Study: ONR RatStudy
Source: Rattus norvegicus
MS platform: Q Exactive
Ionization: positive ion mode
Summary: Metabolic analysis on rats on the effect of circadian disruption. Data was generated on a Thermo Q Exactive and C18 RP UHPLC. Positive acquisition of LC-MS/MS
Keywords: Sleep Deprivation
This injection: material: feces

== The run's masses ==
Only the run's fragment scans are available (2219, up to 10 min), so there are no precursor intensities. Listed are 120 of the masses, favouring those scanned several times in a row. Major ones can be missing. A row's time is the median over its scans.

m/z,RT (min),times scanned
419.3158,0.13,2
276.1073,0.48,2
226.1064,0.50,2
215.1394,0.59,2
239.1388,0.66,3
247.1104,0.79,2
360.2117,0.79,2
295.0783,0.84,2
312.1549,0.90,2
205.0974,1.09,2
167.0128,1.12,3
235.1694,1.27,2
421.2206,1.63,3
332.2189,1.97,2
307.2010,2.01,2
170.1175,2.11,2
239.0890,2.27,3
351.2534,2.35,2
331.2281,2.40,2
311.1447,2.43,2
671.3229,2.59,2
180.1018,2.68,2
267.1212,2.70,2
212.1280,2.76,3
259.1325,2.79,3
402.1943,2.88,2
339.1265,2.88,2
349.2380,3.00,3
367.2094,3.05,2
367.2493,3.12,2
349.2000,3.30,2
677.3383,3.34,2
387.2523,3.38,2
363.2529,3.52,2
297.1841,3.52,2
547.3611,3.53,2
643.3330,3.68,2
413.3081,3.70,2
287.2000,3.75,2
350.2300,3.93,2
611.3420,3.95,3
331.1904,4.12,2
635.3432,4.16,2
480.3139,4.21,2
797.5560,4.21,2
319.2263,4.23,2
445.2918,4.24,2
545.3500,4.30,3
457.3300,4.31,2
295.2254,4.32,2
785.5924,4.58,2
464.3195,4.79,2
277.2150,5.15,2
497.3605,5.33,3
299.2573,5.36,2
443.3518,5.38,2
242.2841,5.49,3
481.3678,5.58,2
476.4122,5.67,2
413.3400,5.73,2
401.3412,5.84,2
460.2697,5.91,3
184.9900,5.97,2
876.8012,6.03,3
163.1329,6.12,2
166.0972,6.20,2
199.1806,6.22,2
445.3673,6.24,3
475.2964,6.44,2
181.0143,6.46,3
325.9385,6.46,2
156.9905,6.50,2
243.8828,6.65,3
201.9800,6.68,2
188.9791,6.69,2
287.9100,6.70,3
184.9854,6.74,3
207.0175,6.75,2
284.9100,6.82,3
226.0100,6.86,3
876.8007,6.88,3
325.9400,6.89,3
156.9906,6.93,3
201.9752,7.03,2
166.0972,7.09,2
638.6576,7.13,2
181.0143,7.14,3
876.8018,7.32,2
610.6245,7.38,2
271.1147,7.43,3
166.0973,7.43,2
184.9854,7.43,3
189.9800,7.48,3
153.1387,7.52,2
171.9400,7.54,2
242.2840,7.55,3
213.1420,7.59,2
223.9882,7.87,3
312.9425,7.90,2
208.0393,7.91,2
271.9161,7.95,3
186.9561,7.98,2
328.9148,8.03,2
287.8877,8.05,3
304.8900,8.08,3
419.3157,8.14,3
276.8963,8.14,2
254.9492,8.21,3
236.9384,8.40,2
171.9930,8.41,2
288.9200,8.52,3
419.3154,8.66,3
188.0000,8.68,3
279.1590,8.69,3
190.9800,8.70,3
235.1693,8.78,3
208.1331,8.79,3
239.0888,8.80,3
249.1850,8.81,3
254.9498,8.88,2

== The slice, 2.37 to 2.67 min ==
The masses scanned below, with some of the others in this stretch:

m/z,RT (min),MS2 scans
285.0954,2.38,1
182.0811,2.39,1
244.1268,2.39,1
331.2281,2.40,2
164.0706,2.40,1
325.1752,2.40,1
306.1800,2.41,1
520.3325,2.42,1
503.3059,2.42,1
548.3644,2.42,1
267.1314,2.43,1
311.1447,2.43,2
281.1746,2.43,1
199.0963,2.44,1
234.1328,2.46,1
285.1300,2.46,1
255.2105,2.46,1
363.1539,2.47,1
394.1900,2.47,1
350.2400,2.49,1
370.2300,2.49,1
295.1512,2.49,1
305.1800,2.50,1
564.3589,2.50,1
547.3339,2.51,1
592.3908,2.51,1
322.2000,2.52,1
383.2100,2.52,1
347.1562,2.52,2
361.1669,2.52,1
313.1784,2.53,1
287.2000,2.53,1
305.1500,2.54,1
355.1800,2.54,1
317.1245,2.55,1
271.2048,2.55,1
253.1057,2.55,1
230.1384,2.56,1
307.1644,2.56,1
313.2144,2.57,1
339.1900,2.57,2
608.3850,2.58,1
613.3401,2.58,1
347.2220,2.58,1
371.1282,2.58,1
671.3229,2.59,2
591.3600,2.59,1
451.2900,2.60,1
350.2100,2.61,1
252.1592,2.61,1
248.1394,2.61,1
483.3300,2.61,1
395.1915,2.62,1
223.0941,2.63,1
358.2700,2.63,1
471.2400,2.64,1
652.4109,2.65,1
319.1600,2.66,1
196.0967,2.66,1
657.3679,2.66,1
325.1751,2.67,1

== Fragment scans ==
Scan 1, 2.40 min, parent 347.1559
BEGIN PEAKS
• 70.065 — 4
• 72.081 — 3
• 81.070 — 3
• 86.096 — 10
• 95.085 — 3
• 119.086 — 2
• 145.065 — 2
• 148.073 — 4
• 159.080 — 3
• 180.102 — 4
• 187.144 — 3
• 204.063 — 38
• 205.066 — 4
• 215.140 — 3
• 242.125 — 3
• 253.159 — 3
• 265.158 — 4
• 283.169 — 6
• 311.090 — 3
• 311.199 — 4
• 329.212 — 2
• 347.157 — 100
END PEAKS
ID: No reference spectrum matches. No confident formula. Small ions: 119.086 C9H11+, 95.085 C7H11+, 86.096 C5H12N+, 81.070 C6H9+, 72.081 C4H10N+, 70.065 C4H8N+. Commonly read as 86.096 (leucine or isoleucine immonium), though other structures fit.

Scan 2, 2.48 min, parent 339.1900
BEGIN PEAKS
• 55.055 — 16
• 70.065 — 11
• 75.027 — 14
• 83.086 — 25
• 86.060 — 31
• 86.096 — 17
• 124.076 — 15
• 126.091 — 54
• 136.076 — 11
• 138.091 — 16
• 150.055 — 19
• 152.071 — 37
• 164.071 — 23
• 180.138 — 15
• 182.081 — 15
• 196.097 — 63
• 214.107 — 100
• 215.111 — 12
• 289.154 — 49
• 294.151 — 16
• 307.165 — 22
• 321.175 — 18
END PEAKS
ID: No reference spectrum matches. Formula candidates: C17H27N2O5+, score 0.14. Precursor loses CH4O to 307.165. Small ions: 86.096 C5H12N+, 86.060 C4H8NO+, 83.086 C6H11+, 70.065 C4H8N+, 55.055 C4H7+. Commonly read as 86.096 (leucine or isoleucine immonium), though other structures fit.

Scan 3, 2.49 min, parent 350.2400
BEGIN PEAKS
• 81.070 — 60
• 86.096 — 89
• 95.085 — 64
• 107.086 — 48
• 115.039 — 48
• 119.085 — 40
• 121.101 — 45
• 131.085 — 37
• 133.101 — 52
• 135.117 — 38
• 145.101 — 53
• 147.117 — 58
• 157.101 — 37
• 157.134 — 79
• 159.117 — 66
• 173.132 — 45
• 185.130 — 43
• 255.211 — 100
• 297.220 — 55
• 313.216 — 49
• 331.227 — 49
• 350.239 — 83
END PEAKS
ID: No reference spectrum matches. No confident formula. Small ions: 147.117 C11H15+, 145.101 C11H13+, 135.117 C10H15+, 133.101 C10H13+, 131.085 C10H11+, 119.085 C9H11+, 115.039 C5H7O3+, 107.086 C8H11+, 95.085 C7H11+, 86.096 C5H12N+, 81.070 C6H9+. Commonly read as 86.096 (leucine or isoleucine immonium), though other structures fit.

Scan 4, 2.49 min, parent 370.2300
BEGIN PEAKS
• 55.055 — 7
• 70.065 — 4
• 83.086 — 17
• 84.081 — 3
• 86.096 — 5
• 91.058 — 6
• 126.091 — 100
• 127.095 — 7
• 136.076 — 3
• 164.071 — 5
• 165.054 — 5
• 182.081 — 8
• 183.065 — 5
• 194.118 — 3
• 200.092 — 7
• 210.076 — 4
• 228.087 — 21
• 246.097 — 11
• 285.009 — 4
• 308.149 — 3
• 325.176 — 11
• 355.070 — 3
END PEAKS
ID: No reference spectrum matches. No confident formula. Small ions: 86.096 C5H12N+, 83.086 C6H11+, 55.055 C4H7+.

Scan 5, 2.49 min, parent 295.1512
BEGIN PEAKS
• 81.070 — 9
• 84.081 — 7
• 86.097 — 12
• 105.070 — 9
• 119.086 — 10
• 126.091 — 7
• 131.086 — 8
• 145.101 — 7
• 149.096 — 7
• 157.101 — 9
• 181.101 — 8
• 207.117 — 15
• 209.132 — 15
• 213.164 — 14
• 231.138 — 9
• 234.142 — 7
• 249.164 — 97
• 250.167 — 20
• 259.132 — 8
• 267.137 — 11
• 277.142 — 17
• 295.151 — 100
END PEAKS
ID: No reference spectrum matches. Formula candidates: C12H27N2O2S2+, score 0.39. Precursor loses H2O to 277.142. Small ions: 157.101 C12H13+, 145.101 C11H13+, 131.086 C10H11+, 119.086 C9H11+, 105.070 C8H9+, 86.097 C5H12N+, 84.081 C5H10N+, 81.070 C6H9+.

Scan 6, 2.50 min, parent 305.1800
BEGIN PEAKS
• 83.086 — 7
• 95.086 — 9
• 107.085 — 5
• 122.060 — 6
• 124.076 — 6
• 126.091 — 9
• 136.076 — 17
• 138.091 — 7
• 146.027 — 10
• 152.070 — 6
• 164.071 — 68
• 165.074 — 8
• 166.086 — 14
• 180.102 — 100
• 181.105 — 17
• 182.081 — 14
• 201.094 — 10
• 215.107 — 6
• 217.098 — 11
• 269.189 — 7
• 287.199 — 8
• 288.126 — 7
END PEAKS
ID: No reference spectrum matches. No confident formula. Small ions: 95.086 C7H11+, 83.086 C6H11+.

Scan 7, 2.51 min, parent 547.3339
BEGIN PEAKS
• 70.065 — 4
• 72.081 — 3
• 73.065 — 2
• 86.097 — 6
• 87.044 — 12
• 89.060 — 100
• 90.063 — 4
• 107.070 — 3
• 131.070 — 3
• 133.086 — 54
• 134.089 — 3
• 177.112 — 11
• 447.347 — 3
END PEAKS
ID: [M+H]+ of C24H50O13, probably dodecaethylene glycol, OCCOCCOCCOCCOCCOCCOCCOCCOCCOCCOCCOCCO. Likely class: Organooxygen compounds.
Structure candidates for C24H50O13 [M+H]+, most likely first: dodecaethylene glycol, OCCOCCOCCOCCOCCOCCOCCOCCOCCOCCOCCOCCO 0.83; none of these 0.17
Fragment ions: 87.044 = C4H7O2+; 89.060 = C4H9O2+ (*CCOCCO); 133.086 = C6H13O3+ (*CCOCCOCCO); 177.112 = C8H17O4+ (*CCOCCOCCOCCO)

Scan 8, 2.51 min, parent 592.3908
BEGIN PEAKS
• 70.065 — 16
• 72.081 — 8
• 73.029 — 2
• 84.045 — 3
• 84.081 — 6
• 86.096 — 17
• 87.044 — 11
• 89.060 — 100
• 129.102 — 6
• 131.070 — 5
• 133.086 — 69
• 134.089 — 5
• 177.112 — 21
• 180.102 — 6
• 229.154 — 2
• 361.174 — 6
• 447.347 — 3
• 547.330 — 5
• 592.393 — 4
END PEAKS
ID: Ion C26H58NO13+, likely [M+NH4]+ of C26H54O13; structure open. Likely class: Organooxygen compounds.
Structure candidates for C26H54O13 [M+NH4]+, most likely first: CCOCCOCCOCCOCCOCCOCCOCCOCCOCCOCCOCCOCCO 0.16; OCCOCCOCCOCCOCCOCCCCOCCOCCOCCOCCOCCOCCO 0.09; none of these 0.75
Fragment ions: 87.044 = C4H7O2+; 89.060 = C4H9O2+; 131.070 = C6H11O3+; 133.086 = C6H13O3+; 177.112 = C8H17O4+; 180.102 = C10H14NO2+; 547.330 = C24H51O13+ (C2H7N lost); 592.393 = C26H58NO13+ (precursor)

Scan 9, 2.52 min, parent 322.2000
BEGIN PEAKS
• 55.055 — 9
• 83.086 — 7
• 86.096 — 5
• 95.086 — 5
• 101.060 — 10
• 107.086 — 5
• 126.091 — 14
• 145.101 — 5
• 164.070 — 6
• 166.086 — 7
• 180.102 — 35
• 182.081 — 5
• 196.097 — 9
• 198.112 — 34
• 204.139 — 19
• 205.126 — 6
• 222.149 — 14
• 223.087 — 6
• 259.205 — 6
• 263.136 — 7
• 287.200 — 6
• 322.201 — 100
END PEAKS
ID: Ion formula probably C18H28NO4+.
Fragment ions: 55.055 = C4H7+; 83.086 = C6H11+; 86.096 = C5H12N+; 95.086 = C7H11+; 101.060 = C5H9O2+; 107.086 = C8H11+; 126.091 = C7H12NO+; 145.101 = C11H13+; 164.070 = C9H10NO2+; 166.086 = C9H12NO2+; 180.102 = C10H14NO2+; 182.081 = C9H12NO3+; 196.097 = C10H14NO3+; 198.112 = C10H16NO3+; 204.139 = C13H18NO+; 222.149 = C13H20NO2+; 322.201 = C18H28NO4+ (precursor)

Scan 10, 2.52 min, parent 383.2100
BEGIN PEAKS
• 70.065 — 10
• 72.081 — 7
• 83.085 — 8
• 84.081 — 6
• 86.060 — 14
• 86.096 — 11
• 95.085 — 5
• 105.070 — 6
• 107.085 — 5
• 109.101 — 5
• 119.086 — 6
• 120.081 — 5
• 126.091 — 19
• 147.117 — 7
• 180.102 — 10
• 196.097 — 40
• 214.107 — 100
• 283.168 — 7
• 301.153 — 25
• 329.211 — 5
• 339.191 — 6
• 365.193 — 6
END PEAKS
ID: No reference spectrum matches. No confident formula. Small ions: 147.117 C11H15+, 120.081 C8H10N+, 119.086 C9H11+, 109.101 C8H13+, 107.085 C8H11+, 105.070 C8H9+, 95.085 C7H11+, 86.096 C5H12N+, 86.060 C4H8NO+, 84.081 C5H10N+, 83.085 C6H11+, 72.081 C4H10N+, 70.065 C4H8N+.

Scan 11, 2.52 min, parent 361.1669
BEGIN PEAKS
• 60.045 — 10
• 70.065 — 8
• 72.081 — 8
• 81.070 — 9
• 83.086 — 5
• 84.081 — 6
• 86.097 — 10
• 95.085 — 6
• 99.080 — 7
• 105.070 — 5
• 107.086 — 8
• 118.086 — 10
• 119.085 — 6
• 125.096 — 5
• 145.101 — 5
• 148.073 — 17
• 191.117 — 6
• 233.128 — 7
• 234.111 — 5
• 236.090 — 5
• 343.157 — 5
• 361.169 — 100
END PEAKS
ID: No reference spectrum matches. No confident formula. Precursor loses H2O to 343.157. Small ions: 145.101 C11H13+, 119.085 C9H11+, 118.086 C5H12NO2+, 107.086 C8H11+, 105.070 C8H9+, 95.085 C7H11+, 86.097 C5H12N+, 84.081 C5H10N+, 83.086 C6H11+, 81.070 C6H9+, 72.081 C4H10N+, 70.065 C4H8N+, 60.045 C2H6NO+. Commonly read as 86.097 (leucine or isoleucine immonium), 84.081 (lysine or pipecolate immonium), 70.065 (proline immonium), though other structures fit.

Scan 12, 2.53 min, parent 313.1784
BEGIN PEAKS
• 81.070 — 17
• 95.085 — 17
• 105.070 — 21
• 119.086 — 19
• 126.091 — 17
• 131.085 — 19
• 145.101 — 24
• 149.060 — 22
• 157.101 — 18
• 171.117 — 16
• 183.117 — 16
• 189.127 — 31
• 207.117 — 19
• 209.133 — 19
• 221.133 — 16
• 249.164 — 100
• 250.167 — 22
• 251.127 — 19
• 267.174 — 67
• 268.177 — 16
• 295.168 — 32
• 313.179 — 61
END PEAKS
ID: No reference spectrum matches. No confident formula. Precursor loses H2O to 295.168, CH2O2 to 267.174, CH2O2 + H2O to 249.164. Small ions: 171.117 C13H15+, 157.101 C12H13+, 145.101 C11H13+, 131.085 C10H11+, 119.086 C9H11+, 105.070 C8H9+, 95.085 C7H11+, 81.070 C6H9+.

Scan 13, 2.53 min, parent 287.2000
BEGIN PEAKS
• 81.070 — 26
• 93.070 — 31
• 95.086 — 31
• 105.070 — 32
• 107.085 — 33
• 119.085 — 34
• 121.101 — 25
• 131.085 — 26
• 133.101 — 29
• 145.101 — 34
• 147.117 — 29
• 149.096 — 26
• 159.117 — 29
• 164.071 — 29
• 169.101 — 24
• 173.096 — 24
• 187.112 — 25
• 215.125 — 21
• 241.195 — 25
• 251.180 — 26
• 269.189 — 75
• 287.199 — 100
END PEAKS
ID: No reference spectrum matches. No confident formula. Precursor loses H2O to 269.189, CH2O2 to 241.195. Small ions: 169.101 C13H13+, 159.117 C12H15+, 147.117 C11H15+, 145.101 C11H13+, 133.101 C10H13+, 131.085 C10H11+, 119.085 C9H11+, 107.085 C8H11+, 105.070 C8H9+, 95.086 C7H11+, 93.070 C7H9+, 81.070 C6H9+.

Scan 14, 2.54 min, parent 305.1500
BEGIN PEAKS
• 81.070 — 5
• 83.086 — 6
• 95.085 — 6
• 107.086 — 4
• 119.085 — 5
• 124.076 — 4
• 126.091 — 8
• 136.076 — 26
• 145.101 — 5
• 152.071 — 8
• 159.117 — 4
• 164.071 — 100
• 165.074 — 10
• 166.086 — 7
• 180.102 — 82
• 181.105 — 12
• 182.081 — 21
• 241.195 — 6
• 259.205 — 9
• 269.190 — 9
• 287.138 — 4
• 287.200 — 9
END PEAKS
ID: Composition C16H21N2O4+; not identified further.
Fragment ions: 81.070 = C6H9+; 83.086 = C6H11+; 95.085 = C7H11+; 107.086 = C8H11+; 119.085 = C9H11+; 124.076 = C7H10NO+; 126.091 = C7H12NO+; 136.076 = C8H10NO+; 145.101 = C11H13+; 152.071 = C8H10NO2+; 159.117 = C12H15+; 164.071 = C9H10NO2+; 166.086 = C9H12NO2+; 180.102 = C10H14NO2+; 182.081 = C9H12NO3+; 287.138 = C16H19N2O3+ (H2O lost)

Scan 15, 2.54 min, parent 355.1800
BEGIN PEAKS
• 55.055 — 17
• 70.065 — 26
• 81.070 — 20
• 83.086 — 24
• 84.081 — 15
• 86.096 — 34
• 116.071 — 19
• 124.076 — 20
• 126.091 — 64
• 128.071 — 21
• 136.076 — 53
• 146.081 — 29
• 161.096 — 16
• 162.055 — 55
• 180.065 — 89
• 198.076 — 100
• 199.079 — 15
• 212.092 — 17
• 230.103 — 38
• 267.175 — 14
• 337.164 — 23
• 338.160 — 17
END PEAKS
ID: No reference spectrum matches. No confident formula. Small ions: 146.081 C6H12NO3+, 116.071 C5H10NO2+, 86.096 C5H12N+, 84.081 C5H10N+, 83.086 C6H11+, 81.070 C6H9+, 70.065 C4H8N+, 55.055 C4H7+. Commonly read as 86.096 (leucine or isoleucine immonium), 84.081 (lysine or pipecolate immonium), 70.065 (proline immonium), though other structures fit.

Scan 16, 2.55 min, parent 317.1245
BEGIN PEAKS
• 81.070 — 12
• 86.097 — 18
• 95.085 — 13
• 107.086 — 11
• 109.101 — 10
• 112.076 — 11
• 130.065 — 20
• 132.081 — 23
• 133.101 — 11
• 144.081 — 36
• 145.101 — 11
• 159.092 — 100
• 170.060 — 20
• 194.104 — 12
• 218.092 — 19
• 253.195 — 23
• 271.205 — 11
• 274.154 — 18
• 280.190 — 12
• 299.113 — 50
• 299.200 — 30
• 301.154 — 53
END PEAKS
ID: Ion formula probably C15H17N4O4+.
Fragment ions: 81.070 = C6H9+; 86.097 = C5H12N+; 95.085 = C7H11+; 107.086 = C8H11+; 109.101 = C8H13+; 112.076 = C6H10NO+; 130.065 = C9H8N+; 132.081 = C9H10N+; 133.101 = C10H13+; 144.081 = C10H10N+; 145.101 = C11H13+; 159.092 = C10H11N2+; 170.060 = C11H8NO+; 194.104 = C10H14N2O2+•; 218.092 = C11H12N3O2+ (C4H5NO2 lost); 299.113 = C15H15N4O3+ (H2O lost)

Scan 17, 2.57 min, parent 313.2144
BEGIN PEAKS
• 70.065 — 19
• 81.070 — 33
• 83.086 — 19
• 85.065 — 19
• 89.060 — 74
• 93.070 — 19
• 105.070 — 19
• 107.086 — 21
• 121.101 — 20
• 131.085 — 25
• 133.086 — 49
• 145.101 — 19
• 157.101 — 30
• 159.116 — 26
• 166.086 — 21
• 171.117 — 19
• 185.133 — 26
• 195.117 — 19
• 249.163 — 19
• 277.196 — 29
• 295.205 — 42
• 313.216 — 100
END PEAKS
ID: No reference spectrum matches. No confident formula. Precursor loses H2O to 295.205. Small ions: 171.117 C13H15+, 159.116 C12H15+, 157.101 C12H13+, 145.101 C11H13+, 131.085 C10H11+, 107.086 C8H11+, 105.070 C8H9+, 93.070 C7H9+, 89.060 C4H9O2+, 83.086 C6H11+, 81.070 C6H9+, 70.065 C4H8N+. Commonly read as 89.060 (polyethylene glycol unit), 70.065 (proline immonium), though other structures fit.

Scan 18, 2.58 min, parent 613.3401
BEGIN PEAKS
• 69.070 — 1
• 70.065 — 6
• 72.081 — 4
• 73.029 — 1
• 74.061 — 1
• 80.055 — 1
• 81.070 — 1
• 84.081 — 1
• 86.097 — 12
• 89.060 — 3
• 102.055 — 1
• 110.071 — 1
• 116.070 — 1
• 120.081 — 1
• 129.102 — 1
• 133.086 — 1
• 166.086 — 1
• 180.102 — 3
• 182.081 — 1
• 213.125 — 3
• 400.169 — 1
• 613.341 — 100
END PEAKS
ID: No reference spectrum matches. No confident formula. Small ions: 120.081 C8H10N+, 116.070 C5H10NO2+, 102.055 C4H8NO2+, 89.060 C4H9O2+, 86.097 C5H12N+, 84.081 C5H10N+, 81.070 C6H9+, 74.061 C3H8NO+, 73.029 C3H5O2+, 72.081 C4H10N+, 70.065 C4H8N+, 69.070 C5H9+. Commonly read as 89.060 (polyethylene glycol unit), 86.097 (leucine or isoleucine immonium), 70.065 (proline immonium), though other structures fit.

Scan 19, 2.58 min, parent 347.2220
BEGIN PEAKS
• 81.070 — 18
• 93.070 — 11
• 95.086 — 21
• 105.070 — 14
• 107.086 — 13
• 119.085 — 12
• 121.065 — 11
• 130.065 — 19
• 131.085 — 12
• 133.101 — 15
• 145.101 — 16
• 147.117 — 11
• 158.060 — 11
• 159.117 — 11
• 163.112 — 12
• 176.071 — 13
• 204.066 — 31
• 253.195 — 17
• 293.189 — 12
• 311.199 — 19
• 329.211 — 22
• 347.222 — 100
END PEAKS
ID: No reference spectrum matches. No confident formula. Precursor loses H2O to 329.211, 3 H2O to 293.189. Small ions: 159.117 C12H15+, 147.117 C11H15+, 145.101 C11H13+, 133.101 C10H13+, 131.085 C10H11+, 130.065 C9H8N+, 119.085 C9H11+, 107.086 C8H11+, 105.070 C8H9+, 95.086 C7H11+, 93.070 C7H9+, 81.070 C6H9+. Commonly read as 130.065 (indole methylene), though other structures fit.

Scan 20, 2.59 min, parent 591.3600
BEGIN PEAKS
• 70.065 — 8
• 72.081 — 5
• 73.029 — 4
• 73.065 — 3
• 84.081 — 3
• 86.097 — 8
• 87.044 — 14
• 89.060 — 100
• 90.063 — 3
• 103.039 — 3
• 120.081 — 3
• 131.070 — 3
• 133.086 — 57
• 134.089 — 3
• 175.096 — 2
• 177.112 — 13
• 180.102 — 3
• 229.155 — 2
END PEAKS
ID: C26H54O14, [M+H]+: HO-PEG13-OH or an isomer (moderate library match). OCCOCCOCCOCCOCCOCCOCCOCCOCCOCCOCCOCCOCCO.
Fragment ions: 87.044 = C4H7O2+; 89.060 = C4H9O2+; 131.070 = C6H11O3+; 133.086 = C6H13O3+; 175.096 = C8H15O4+; 177.112 = C8H17O4+

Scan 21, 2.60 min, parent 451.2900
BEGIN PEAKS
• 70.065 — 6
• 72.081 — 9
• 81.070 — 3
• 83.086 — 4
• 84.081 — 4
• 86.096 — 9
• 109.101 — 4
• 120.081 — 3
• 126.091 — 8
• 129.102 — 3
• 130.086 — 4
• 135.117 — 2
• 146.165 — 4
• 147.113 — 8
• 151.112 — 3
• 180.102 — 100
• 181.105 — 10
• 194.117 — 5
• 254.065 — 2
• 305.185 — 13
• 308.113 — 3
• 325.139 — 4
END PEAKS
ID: Ion formula probably C21H40N4NaO5+. Another ion of the same compound would help confirm this.
Fragment ions: 70.065 = C4H8N+; 72.081 = C4H10N+; 86.096 = C5H12N+; 126.091 = C7H12NO+; 147.113 = C6H15N2O2+; 180.102 = C10H14NO2+; 194.117 = C11H16NO2+

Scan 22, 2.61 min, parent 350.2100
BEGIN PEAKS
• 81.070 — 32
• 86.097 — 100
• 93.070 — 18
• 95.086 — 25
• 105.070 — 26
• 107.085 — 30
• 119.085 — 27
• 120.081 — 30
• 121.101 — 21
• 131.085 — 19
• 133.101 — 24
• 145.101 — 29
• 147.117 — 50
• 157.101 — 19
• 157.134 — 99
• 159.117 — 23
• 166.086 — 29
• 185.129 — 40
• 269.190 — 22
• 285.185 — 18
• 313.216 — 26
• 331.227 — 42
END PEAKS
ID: Ion C18H28N3O4+, likely [M+H]+ of C18H27N3O4; structure open.
Fragment ions: 81.070 = C6H9+; 86.097 = C5H12N+; 93.070 = C7H9+; 95.086 = C7H11+; 105.070 = C8H9+; 107.085 = C8H11+; 119.085 = C9H11+; 120.081 = C8H10N+; 131.085 = C10H11+; 133.101 = C10H13+; 145.101 = C11H13+; 147.117 = C11H15+; 157.101 = C12H13+; 157.134 = C8H17N2O+; 159.117 = C12H15+; 166.086 = C9H12NO2+; 185.129 = C9H17N2O2+; 269.190 = C17H23N3+•; 285.185 = C17H23N3O+•

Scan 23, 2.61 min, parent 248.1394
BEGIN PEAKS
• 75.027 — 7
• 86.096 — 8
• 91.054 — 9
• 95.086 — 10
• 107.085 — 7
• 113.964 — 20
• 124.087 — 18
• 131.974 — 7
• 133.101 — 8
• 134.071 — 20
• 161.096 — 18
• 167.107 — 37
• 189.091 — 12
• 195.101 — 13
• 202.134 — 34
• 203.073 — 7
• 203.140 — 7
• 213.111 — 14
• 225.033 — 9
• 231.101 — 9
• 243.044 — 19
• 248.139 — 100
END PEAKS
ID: Ion C13H18N3O2+, likely [M+H]+ of C13H17N3O2; structure open. Likely class: Carboxylic acids and derivatives.
Structure candidates for C13H17N3O2 [M+H]+, most likely first: 2-(1H-benzimidazol-2-ylamino)-3-methylpentanoic acid, CCC(C)C(Nc1nc2ccccc2[nH]1)C(=O)O 0.15; 2-(1H-benzimidazol-2-ylamino)-4-methylpentanoic acid, CC(C)CC(Nc1nc2ccccc2[nH]1)C(=O)O 0.09; none of these 0.76
Fragment ions: 86.096 = C5H12N+; 91.054 = C7H7+; 95.086 = C7H11+; 107.085 = C8H11+; 124.087 = C6H10N3+; 133.101 = C10H13+; 134.071 = C7H8N3+; 161.096 = C11H13O+ (C2H5N3O lost); 167.107 = C10H15O2+ (C3H3N3 lost); 189.091 = C12H13O2+ (CH5N3 lost); 202.134 = C12H16N3+ (CH2O2 lost); 248.139 = C13H18N3O2+ (precursor)

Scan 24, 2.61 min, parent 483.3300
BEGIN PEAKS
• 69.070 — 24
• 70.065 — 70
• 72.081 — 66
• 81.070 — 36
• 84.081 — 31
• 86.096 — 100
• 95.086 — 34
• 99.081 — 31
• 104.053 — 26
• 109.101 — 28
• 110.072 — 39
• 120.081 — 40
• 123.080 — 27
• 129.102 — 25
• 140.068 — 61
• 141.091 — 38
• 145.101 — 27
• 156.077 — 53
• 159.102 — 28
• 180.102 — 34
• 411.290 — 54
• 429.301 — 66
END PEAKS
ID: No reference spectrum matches. No confident formula. Small ions: 159.102 C8H15O3+, 145.101 C11H13+, 141.091 C8H13O2+, 120.081 C8H10N+, 109.101 C8H13+, 95.086 C7H11+, 86.096 C5H12N+, 84.081 C5H10N+, 81.070 C6H9+, 72.081 C4H10N+, 70.065 C4H8N+, 69.070 C5H9+. Commonly read as 120.081 (phenylalanine immonium), 86.096 (leucine or isoleucine immonium), 84.081 (lysine or pipecolate immonium), though other structures fit.

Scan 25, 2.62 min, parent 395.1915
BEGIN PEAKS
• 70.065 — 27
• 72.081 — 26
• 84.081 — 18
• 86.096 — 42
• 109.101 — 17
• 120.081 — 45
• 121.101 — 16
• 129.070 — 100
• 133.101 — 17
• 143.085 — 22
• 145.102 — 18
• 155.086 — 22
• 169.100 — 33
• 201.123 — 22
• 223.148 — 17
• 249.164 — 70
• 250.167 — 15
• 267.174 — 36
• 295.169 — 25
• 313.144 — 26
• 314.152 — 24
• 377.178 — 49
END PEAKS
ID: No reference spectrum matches. No confident formula. Small ions: 169.100 C13H13+, 155.086 C12H11+, 145.102 C11H13+, 143.085 C11H11+, 133.101 C10H13+, 129.070 C10H9+, 120.081 C8H10N+, 109.101 C8H13+, 86.096 C5H12N+, 84.081 C5H10N+, 72.081 C4H10N+, 70.065 C4H8N+. Commonly read as 120.081 (phenylalanine immonium), 86.096 (leucine or isoleucine immonium), 84.081 (lysine or pipecolate immonium), though other structures fit.

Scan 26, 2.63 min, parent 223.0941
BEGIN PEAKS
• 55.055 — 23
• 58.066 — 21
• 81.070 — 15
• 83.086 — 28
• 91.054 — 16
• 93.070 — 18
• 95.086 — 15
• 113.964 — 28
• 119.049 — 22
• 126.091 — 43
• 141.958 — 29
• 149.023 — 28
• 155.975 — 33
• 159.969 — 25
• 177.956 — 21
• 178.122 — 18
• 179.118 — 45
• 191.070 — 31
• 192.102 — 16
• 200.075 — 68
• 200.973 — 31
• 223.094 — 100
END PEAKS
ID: Ion formula probably C10H16NaO4+. This scan alone may not settle the call. Much of the strong signal is not assigned to this ion.

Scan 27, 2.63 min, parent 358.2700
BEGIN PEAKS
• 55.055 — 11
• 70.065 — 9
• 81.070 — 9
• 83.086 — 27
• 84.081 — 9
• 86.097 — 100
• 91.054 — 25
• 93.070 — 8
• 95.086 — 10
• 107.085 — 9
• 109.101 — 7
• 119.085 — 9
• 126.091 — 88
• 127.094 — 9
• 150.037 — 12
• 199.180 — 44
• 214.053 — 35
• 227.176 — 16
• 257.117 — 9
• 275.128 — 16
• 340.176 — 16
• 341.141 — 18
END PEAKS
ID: Ion C18H36N3O4+, likely [M+H]+ of C18H35N3O4; structure open. This scan alone may not settle the call.
Fragment ions: 55.055 = C4H7+; 70.065 = C4H8N+; 81.070 = C6H9+; 83.086 = C6H11+; 84.081 = C5H10N+; 86.097 = C5H12N+; 91.054 = C7H7+; 93.070 = C7H9+; 95.086 = C7H11+; 107.085 = C8H11+; 109.101 = C8H13+; 119.085 = C9H11+; 126.091 = C7H12NO+; 199.180 = C11H23N2O+; 227.176 = C12H23N2O2+

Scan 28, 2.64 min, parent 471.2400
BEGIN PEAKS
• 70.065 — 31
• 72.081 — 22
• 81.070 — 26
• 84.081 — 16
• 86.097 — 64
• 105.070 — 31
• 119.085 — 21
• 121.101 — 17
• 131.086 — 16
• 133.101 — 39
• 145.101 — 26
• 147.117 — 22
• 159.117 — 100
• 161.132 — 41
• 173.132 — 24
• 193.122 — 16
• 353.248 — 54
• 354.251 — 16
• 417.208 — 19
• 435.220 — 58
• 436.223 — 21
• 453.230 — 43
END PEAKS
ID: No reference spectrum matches. Formula candidates: C28H31N4O3+, score 0.10. Precursor loses H2O to 453.230, 2 H2O to 435.220, 3 H2O to 417.208. Small ions: 173.132 C13H17+, 161.132 C12H17+, 159.117 C12H15+, 147.117 C11H15+, 145.101 C11H13+, 133.101 C10H13+, 131.086 C10H11+, 119.085 C9H11+, 105.070 C8H9+, 86.097 C5H12N+, 84.081 C5H10N+, 81.070 C6H9+, 72.081 C4H10N+, 70.065 C4H8N+. Commonly read as 86.097 (leucine or isoleucine immonium), 84.081 (lysine or pipecolate immonium), 70.065 (proline immonium), though other structures fit.

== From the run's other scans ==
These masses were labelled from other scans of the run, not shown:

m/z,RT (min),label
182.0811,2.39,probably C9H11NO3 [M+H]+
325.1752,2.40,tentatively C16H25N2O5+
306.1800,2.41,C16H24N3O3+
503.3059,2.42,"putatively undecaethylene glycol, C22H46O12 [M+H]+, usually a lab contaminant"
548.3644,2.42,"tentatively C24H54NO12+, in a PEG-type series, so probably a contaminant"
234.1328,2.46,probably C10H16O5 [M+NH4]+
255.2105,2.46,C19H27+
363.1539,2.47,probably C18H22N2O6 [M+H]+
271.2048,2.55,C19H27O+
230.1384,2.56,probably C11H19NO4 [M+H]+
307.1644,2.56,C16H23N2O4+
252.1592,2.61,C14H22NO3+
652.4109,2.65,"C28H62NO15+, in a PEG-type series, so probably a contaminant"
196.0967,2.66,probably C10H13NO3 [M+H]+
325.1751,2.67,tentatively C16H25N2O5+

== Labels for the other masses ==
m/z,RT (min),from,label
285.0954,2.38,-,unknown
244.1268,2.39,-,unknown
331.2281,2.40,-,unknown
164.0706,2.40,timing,probably [M+H-H2O]+ of the molecule that gives 182.0811 (C9H11NO3)
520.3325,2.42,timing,"probably [M+NH4]+ of the molecule that gives 503.3059 (putatively undecaethylene glycol), usually a lab contaminant"
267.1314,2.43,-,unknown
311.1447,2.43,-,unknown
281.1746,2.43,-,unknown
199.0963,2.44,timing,probably [M+H-H2O]+ of the molecule that gives 234.1328 (C10H16O5)
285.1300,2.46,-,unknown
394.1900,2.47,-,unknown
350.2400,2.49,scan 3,unknown
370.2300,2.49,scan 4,unknown
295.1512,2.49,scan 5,unknown
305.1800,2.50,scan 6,unknown
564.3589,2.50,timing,"probably [M+NH4]+ of the molecule that gives 547.3339 (likely dodecaethylene glycol), usually a lab contaminant"
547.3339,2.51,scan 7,"likely dodecaethylene glycol, C24H50O13 [M+H]+, usually a lab contaminant"
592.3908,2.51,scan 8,"probably C26H54O13 [M+NH4]+, in a PEG-type series, so probably a contaminant"
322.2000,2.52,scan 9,tentatively C18H28NO4+
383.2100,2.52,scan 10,unknown
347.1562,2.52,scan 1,unknown
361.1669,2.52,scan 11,unknown
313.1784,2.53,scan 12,unknown
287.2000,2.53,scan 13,unknown
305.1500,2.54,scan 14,C16H21N2O4+
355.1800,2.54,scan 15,unknown
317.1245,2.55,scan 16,tentatively C15H17N4O4+
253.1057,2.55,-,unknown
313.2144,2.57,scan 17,unknown
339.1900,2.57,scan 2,unknown
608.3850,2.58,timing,"probably [M+NH4]+ of the molecule that gives 591.3600 (tentatively HO-PEG13-OH or an isomer), usually a lab contaminant"
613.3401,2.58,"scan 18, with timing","probably [M+Na]+ of the molecule that gives 591.3600 (tentatively HO-PEG13-OH or an isomer), usually a lab contaminant"
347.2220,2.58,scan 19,unknown
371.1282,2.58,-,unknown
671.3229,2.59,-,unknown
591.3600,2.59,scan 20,"tentatively HO-PEG13-OH or an isomer, C26H54O14 [M+H]+, usually a lab contaminant"
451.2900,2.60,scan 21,tentatively C21H40N4NaO5+
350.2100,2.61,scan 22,probably C18H27N3O4 [M+H]+
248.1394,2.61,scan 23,probably C13H17N3O2 [M+H]+
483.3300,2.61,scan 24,unknown
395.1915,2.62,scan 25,unknown
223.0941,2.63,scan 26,tentatively C10H16NaO4+ (the spectrum may be mixed)
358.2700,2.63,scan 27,probably C18H35N3O4 [M+H]+
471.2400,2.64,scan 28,unknown
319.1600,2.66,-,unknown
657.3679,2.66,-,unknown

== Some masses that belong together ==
- At 2.39 min, 2 masses probably come from one molecule, C9H11NO3: 182.0811 [M+H]+ and 164.0706 [M+H-H2O]+.
- At 2.42 min, 2 masses probably come from one molecule, putatively undecaethylene glycol (C22H46O12), usually a lab contaminant: 503.3059 [M+H]+ and 520.3325 [M+NH4]+.
- At 2.46 min, 2 masses probably come from one molecule, C10H16O5: 234.1328 [M+NH4]+ and 199.0963 [M+H-H2O]+.
- At 2.51 min, 2 masses probably come from one molecule, likely dodecaethylene glycol (C24H50O13), usually a lab contaminant: 547.3339 [M+H]+ and 564.3589 [M+NH4]+.
- At 2.59 min, 3 masses probably come from one molecule, tentatively HO-PEG13-OH or an isomer (C26H54O14), usually a lab contaminant: 591.3600 [M+H]+, 613.3401 [M+Na]+ and 608.3850 [M+NH4]+.